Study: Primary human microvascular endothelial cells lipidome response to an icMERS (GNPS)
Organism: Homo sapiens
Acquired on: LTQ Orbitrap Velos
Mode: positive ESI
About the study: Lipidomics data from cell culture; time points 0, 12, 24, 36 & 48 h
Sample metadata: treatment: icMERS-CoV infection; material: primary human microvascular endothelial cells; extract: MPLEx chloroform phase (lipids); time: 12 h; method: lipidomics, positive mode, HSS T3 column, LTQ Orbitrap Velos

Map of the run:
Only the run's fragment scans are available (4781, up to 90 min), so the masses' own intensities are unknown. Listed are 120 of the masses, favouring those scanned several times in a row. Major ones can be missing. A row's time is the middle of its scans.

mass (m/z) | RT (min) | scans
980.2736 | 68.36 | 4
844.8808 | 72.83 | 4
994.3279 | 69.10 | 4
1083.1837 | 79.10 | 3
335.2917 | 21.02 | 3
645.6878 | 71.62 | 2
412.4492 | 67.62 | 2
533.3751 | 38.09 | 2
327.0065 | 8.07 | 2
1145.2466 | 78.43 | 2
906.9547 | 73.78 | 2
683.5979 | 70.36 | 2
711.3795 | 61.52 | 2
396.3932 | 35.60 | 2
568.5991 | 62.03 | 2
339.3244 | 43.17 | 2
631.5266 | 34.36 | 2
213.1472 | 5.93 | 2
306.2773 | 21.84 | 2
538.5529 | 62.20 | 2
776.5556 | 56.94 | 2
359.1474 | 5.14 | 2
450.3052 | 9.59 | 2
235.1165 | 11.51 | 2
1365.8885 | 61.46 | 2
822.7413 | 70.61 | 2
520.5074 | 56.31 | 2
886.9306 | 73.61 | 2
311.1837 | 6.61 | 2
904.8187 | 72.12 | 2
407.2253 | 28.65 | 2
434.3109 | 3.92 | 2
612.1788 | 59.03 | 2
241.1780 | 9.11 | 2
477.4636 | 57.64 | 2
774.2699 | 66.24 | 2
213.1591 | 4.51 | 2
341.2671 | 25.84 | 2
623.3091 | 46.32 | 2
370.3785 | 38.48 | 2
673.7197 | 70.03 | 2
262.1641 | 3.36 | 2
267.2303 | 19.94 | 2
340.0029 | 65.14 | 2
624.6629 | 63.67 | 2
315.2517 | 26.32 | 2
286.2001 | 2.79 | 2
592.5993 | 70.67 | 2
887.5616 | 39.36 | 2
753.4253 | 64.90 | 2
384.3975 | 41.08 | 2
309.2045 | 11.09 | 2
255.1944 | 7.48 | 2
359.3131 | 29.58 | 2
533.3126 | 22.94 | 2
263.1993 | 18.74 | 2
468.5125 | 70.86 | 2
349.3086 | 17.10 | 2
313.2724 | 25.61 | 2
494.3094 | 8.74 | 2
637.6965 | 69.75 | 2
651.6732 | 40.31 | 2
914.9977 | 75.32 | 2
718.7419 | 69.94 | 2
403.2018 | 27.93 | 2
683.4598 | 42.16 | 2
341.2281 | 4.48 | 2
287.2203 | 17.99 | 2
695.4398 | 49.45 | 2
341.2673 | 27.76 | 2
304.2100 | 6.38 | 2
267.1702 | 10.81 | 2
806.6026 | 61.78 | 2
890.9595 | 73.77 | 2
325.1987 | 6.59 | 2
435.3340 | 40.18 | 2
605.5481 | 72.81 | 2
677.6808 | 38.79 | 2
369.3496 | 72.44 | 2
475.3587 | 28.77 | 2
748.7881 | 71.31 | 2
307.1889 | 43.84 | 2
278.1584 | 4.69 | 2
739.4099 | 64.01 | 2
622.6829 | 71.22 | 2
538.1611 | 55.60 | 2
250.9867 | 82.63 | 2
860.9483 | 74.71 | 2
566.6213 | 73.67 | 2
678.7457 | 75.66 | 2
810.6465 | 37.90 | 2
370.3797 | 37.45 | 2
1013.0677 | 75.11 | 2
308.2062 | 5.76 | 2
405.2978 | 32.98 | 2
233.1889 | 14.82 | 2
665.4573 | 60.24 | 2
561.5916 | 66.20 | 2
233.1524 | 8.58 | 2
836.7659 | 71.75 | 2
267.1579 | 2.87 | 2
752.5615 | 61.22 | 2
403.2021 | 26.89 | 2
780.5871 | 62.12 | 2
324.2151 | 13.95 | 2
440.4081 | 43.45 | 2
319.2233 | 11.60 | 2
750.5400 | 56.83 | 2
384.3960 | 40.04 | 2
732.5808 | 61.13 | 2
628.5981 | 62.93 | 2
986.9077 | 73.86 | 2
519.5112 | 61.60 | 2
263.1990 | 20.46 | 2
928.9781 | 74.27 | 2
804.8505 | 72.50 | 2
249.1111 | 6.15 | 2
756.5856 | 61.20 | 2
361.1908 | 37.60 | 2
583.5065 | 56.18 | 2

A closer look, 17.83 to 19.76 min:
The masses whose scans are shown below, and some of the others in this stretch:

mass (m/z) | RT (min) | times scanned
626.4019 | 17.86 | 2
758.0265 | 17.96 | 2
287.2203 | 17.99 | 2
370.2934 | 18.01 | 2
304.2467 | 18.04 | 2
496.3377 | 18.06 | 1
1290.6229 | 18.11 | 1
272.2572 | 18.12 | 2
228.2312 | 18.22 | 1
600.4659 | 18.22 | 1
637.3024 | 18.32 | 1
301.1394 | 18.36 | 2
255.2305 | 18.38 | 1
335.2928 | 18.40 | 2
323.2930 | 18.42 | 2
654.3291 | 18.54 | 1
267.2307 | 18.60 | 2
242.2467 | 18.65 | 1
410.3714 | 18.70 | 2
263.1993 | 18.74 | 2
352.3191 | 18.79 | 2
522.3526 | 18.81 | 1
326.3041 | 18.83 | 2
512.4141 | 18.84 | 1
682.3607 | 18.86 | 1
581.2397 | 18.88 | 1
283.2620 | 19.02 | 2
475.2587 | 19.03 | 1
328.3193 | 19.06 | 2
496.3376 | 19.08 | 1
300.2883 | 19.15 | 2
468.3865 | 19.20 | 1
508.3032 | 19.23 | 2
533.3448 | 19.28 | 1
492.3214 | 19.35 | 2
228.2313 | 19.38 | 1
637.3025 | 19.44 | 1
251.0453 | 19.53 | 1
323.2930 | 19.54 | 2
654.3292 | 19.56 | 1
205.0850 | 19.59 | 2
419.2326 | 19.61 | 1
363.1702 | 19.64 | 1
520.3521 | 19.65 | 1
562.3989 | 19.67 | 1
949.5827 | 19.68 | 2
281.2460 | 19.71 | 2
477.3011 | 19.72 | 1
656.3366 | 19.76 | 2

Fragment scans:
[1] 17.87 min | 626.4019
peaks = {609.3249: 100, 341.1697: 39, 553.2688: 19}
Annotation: Composition C37H56NO7+; not identified further. This scan alone may not settle the call. Some main peaks are unassigned, so the spectrum may be mixed.

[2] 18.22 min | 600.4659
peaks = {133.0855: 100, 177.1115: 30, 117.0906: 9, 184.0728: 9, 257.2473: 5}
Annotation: [M+NH4]+ of C30H62O10; probably Polidocanol, CCCCCCCCCCCCOCCOCCOCCOCCOCCOCCOCCOCCOCCO or a near isomer. Confidence 0.89. Likely class: Organooxygen compounds.
Assigned peaks:
m/z 257.2473 C16H33O2+
m/z 177.1115 C8H17O4+
m/z 133.0855 C6H13O3+
m/z 117.0906 C6H13O2+

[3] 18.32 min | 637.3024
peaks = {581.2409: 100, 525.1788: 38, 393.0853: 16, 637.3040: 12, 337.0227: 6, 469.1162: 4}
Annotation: Losses from the precursor: C4H8 to 581.2409. Tentative formulas, best first: C27H50NaO15+ 0.55. Top candidate: [M+Na]+ of C27H50O15. Under C27H50NaO15+: assigned ions: 581.2409 C23H42NaO15+, 525.1788 C19H34NaO15+, 469.1162 C15H26NaO15+, 393.0853 C11H21O15+. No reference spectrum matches.

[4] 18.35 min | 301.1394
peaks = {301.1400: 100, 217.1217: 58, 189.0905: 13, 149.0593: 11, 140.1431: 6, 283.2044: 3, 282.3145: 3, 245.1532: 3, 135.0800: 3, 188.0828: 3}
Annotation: Tentative composition C16H22NaO4+. The call may need more than this one scan. Confidence 0.67.
Ranked candidates for C16H22O4 [M+Na]+:
Diisobutyl phthalate, CC(C)COC(=O)c1ccccc1C(=O)OCC(C)C 0.14
Dibutyl terephthalate, CCCCOC(=O)c1ccc(C(=O)OCCCC)cc1 0.05
not listed 0.81
Assigned peaks:
m/z 301.1400 C16H22NaO4+ precursor
m/z 217.1217 C14H17O2+ (C2H5NaO2 lost)
m/z 189.0905 C12H13O2+
m/z 149.0593 C9H9O2+
m/z 135.0800 C9H11O+

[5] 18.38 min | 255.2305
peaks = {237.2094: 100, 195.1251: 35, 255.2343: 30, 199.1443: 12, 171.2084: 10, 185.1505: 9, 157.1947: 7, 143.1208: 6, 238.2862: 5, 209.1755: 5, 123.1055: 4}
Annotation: Tentative composition C16H31O2+. This scan alone may not settle the call. Some main peaks are unassigned, so the spectrum may be mixed.

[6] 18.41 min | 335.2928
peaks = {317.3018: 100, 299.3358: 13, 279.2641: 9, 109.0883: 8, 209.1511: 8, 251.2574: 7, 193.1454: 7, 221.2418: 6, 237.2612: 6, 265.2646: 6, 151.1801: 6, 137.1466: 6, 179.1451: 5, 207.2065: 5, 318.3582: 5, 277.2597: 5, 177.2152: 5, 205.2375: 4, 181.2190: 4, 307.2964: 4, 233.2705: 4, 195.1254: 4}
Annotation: Composition C22H39O2+; not identified further. This scan alone may not settle the call. Some main peaks are unassigned, so the spectrum may be mixed.

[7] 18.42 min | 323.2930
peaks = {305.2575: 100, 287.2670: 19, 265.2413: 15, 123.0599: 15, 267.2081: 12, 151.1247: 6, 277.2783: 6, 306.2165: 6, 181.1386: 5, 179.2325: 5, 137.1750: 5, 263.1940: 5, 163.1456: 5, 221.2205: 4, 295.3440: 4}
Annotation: Tentative composition C21H39O2+. This scan alone may not settle the call. Some main peaks are unassigned, so the spectrum may be mixed.

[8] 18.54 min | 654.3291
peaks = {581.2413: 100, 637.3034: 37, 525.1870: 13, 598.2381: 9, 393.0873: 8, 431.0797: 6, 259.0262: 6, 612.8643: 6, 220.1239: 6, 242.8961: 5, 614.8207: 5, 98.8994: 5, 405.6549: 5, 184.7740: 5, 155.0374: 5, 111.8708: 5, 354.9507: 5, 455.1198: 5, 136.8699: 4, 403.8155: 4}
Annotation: Tentative composition C33H54NO8P2+. The call may need more than this one scan. Confidence 0.57.
Ranked candidates for C33H50O8P2 [M+NH4]+:
CC(C)(C)c1ccc(OP2(=O)OCC3(CO2)COP(=O)(Oc2ccc(C(C)(C)C)cc2C(C)(C)C)OC3)c(C(C)(C)C)c1 0.30
not listed 0.70
Assigned peaks:
m/z 637.3034 C33H51O8P2+ (NH3 lost)
m/z 581.2413 C29H43O8P2+ (C4H11N lost)

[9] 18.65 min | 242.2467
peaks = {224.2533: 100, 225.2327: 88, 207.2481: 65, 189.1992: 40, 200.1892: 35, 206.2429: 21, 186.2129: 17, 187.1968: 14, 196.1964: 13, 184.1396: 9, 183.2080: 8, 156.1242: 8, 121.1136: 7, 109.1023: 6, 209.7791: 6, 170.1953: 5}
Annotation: Tentative composition C15H32NO+. This scan alone may not settle the call.

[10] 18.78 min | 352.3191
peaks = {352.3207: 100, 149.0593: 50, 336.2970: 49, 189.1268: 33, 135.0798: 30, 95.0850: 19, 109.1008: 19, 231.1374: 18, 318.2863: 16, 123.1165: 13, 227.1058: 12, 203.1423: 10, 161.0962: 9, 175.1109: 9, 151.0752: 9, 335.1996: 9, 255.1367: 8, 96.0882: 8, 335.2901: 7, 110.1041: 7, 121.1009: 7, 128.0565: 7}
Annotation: Composition C22H42NO2+; not identified further. This scan alone may not settle the call.

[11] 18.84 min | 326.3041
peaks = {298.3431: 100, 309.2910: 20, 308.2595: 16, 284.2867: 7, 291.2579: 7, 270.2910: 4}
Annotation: Composition C20H40NO2+; not identified further. This scan alone may not settle the call.

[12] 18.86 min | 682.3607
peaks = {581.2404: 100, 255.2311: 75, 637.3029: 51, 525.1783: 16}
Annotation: Losses from the precursor: C2H7N to 637.3029. Tentative formulas, best first: C31H56NO15+ 0.83. Under C31H56NO15+: assigned product ions: 637.3029 C29H49O15+, 581.2404 C25H41O15+, 525.1783 C21H33O15+, 255.2311 C16H31O2+. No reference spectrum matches.

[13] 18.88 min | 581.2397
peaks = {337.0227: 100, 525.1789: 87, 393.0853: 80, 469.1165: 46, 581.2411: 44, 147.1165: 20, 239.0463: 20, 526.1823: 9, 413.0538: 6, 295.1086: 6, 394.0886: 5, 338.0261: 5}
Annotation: Losses from the precursor: C4H8 to 525.1789. Fragments with one fitting formula: 147.1165 C11H15+. Tentative formulas, best first: C23H42NaO15+ 0.22. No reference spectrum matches.

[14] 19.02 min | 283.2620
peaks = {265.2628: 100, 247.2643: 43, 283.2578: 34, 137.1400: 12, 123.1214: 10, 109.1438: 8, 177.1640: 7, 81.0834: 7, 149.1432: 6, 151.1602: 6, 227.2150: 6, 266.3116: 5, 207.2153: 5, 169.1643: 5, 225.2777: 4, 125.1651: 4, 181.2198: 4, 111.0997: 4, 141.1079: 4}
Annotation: Composition C18H35O2+; not identified further. This scan alone may not settle the call. Some main peaks are unassigned, so the spectrum may be mixed.

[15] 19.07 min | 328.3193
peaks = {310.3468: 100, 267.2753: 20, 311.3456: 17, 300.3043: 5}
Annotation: Composition C20H42NO2+; not identified further. This scan alone may not settle the call. Some main peaks are unassigned, so the spectrum may be mixed.

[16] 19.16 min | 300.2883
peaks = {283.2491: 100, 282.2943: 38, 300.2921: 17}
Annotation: Composition C18H38NO2+; not identified further.

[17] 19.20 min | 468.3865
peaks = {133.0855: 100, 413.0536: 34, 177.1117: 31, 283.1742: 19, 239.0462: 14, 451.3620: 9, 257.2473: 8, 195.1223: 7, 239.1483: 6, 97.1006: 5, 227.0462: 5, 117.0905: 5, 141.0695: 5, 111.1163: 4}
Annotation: [M+NH4]+ of C24H50O7; a weak lead is Hexaethylene glycol monododecyl ether, CCCCCCCCCCCCOCCOCCOCCOCCOCCOCCO or something close to it. Confidence 0.52. Likely class: Organooxygen compounds.
Ranked candidates for C24H50O7 [M+NH4]+:
Hexaethylene glycol monododecyl ether, CCCCCCCCCCCCOCCOCCOCCOCCOCCOCCO 0.33
not listed 0.67
Assigned peaks:
m/z 451.3620 C24H51O7+ (NH3 lost)
m/z 283.1742 C12H27O7+
m/z 257.2473 C16H33O2+
m/z 239.1483 C10H23O6+
m/z 195.1223 C8H19O5+
m/z 141.0695 C11H9+
m/z 117.0905 C6H13O2+
m/z 111.1163 C8H15+
m/z 97.1006 C7H13+

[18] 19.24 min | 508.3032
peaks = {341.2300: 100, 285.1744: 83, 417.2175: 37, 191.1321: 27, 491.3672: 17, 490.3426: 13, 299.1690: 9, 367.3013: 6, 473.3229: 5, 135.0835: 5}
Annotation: Composition C31H42NO5+; not identified further. This scan alone may not settle the call.

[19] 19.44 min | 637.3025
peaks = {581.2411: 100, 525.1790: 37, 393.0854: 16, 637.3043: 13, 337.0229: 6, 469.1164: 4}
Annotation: Losses from the precursor: C4H8 to 581.2411. Tentative formulas, best first: C27H50NaO15+ 0.57. Top candidate: [M+Na]+ of C27H50O15. Under C27H50NaO15+: peaks explained: 581.2411 C23H42NaO15+, 525.1790 C19H34NaO15+, 469.1164 C15H26NaO15+, 393.0854 C11H21O15+. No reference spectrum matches.

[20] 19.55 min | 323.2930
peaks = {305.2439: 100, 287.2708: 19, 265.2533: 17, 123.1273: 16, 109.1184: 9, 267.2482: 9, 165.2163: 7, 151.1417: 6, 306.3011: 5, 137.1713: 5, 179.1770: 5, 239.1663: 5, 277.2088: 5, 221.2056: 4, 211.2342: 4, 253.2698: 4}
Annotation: Composition C21H39O2+; not identified further. This scan alone may not settle the call. Some main peaks are unassigned, so the spectrum may be mixed.

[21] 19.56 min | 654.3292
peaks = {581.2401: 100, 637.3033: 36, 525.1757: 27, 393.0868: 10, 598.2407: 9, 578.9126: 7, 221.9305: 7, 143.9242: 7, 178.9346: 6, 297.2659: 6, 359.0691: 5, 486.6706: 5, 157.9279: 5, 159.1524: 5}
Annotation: Tentative composition C33H54NO8P2+. Confidence 0.58.
Ranked candidates for C33H50O8P2 [M+NH4]+:
CC(C)(C)c1ccc(OP2(=O)OCC3(CO2)COP(=O)(Oc2ccc(C(C)(C)C)cc2C(C)(C)C)OC3)c(C(C)(C)C)c1 0.33
not listed 0.67
Assigned peaks:
m/z 637.3033 C33H51O8P2+ (NH3 lost)
m/z 581.2401 C29H43O8P2+ (C4H11N lost)
m/z 525.1757 C25H35O8P2+
m/z 393.0868 C15H23O8P2+

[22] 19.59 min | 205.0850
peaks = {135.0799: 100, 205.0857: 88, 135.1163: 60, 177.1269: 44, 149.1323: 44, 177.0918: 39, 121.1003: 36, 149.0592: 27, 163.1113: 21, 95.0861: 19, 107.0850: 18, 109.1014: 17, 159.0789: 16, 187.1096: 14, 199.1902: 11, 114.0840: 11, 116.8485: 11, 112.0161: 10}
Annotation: Composition C12H13O3+; not identified further.

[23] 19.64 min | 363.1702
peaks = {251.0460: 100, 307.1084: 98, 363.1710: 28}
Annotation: Likely formula C20H27O4P ([M+H]+, ion C20H28O4P+). Confidence 0.72. Likely class: Organic phosphoric acids and derivatives.
Ranked candidates for C20H27O4P [M+H]+:
bis(4-tert-butylphenyl) hydrogen phosphate, CC(C)(C)c1ccc(OP(=O)(O)Oc2ccc(C(C)(C)C)cc2)cc1 0.28
bis(2-tert-butylphenyl) hydrogen phosphate, CC(C)(C)c1ccccc1OP(=O)(O)Oc1ccccc1C(C)(C)C 0.08
not listed 0.64
Assigned peaks:
m/z 363.1710 C20H28O4P+ precursor
m/z 307.1084 C16H20O4P+ (C4H8 lost)
m/z 251.0460 C12H12O4P+

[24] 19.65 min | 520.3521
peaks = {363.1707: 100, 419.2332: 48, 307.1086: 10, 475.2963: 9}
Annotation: Likely formula C30H47O4P ([M+NH4]+, ion C30H51NO4P+). Confidence 0.75.
Ranked candidates for C30H47O4P [M+NH4]+:
bis(2,4-ditert-butylphenyl) ethyl phosphate, CCOP(=O)(Oc1ccc(C(C)(C)C)cc1C(C)(C)C)Oc1ccc(C(C)(C)C)cc1C(C)(C)C 0.37
not listed 0.63
Assigned peaks:
m/z 475.2963 C28H44O4P+ (C2H7N lost)
m/z 419.2332 C24H36O4P+
m/z 363.1707 C20H28O4P+
m/z 307.1086 C16H20O4P+

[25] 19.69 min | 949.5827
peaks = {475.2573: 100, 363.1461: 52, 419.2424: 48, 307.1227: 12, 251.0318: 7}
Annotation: Tentative composition C56H87O8P2+. This scan alone may not settle the call. Confidence 0.74.
Ranked candidates for C28H43O4P [2M+H]+:
bis(2,4-ditert-butylphenyl) hydrogen phosphate, CC(C)(C)c1ccc(OP(=O)(O)Oc2ccc(C(C)(C)C)cc2C(C)(C)C)c(C(C)(C)C)c1 0.29
bis(2,6-ditert-butylphenyl) hydrogen phosphate, CC(C)(C)c1cccc(C(C)(C)C)c1OP(=O)(O)Oc1c(C(C)(C)C)cccc1C(C)(C)C 0.03
not listed 0.68
Assigned peaks:
m/z 363.1461 C16H29O5P2+

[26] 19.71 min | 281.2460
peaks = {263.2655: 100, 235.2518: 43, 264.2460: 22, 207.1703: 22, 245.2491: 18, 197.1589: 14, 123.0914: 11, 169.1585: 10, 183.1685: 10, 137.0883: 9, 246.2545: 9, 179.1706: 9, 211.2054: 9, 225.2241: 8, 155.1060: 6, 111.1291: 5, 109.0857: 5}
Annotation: Composition C18H33O2+; not identified further. This scan alone may not settle the call. Some main peaks are unassigned, so the spectrum may be mixed.

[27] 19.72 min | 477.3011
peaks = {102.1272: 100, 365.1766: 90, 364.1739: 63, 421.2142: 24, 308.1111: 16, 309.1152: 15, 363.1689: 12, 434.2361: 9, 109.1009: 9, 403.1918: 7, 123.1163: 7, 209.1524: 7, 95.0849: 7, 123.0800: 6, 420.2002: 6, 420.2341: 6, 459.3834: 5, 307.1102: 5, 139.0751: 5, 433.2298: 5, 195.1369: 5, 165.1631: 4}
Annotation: Fragments with one fitting formula: 123.1163 C9H15+, 123.0800 C8H11O+, 109.1009 C8H13+, 102.1272 C6H16N+, 95.0849 C7H11+. Formula: undetermined. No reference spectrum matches.

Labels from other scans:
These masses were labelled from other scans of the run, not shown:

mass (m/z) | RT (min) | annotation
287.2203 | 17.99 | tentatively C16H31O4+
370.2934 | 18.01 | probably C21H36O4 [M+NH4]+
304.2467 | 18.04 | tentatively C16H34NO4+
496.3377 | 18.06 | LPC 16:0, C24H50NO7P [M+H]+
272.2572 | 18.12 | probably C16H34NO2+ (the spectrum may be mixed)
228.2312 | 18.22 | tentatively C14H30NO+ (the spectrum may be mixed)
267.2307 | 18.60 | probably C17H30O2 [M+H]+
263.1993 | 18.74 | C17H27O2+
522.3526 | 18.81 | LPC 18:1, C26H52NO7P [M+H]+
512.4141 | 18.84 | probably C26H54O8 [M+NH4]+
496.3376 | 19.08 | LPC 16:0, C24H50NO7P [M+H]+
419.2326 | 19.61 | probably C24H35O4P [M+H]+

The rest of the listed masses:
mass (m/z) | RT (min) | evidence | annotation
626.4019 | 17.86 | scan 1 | probably C37H56NO7+ (the spectrum may be mixed)
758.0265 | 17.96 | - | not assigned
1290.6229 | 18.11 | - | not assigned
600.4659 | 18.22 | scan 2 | likely Polidocanol or an isomer, C30H62O10 [M+NH4]+, usually a lab contaminant
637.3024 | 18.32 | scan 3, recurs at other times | not assigned (perhaps background, or a peak's tail)
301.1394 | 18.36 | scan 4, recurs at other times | tentatively C16H22NaO4+ (perhaps background, or a peak's tail)
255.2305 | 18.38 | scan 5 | tentatively C16H31O2+ (the spectrum may be mixed)
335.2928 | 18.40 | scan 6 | probably C22H39O2+ (the spectrum may be mixed)
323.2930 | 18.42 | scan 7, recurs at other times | tentatively C21H39O2+ (the spectrum may be mixed) (perhaps background, or a peak's tail)
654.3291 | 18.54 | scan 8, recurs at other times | tentatively C33H54NO8P2+ (perhaps background, or a peak's tail)
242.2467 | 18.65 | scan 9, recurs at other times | tentatively C15H32NO+ (perhaps background, or a peak's tail)
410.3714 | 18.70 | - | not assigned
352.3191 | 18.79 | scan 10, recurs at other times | probably C22H42NO2+ (perhaps background, or a peak's tail)
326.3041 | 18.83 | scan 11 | probably C20H40NO2+
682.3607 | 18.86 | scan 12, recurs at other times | not assigned (perhaps background, or a peak's tail)
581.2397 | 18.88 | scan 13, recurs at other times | not assigned (perhaps background, or a peak's tail)
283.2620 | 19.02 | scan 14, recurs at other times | probably C18H35O2+ (the spectrum may be mixed) (perhaps background, or a peak's tail)
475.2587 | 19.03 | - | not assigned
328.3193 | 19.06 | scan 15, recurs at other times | probably C20H42NO2+ (the spectrum may be mixed) (perhaps background, or a peak's tail)
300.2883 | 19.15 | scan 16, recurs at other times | probably C18H38NO2+ (perhaps background, or a peak's tail)
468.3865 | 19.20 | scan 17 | tentatively Hexaethylene glycol monododecyl ether or an isomer, C24H50O7 [M+NH4]+, usually a lab contaminant
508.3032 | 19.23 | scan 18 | probably C31H42NO5+
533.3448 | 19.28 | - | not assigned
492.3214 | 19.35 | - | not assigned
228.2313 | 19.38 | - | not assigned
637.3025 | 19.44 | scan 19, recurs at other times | not assigned (perhaps background, or a peak's tail)
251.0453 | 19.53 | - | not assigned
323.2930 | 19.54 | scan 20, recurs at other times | probably C21H39O2+ (the spectrum may be mixed) (perhaps background, or a peak's tail)
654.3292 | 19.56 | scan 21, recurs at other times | tentatively C33H54NO8P2+ (perhaps background, or a peak's tail)
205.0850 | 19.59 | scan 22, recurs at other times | probably C12H13O3+ (perhaps background, or a peak's tail)
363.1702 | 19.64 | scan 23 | probably C20H27O4P [M+H]+
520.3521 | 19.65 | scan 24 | probably C30H47O4P [M+NH4]+
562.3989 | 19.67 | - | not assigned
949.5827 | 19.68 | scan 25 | tentatively C56H87O8P2+
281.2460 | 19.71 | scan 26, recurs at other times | probably C18H33O2+ (the spectrum may be mixed) (perhaps background, or a peak's tail)
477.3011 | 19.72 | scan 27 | not assigned
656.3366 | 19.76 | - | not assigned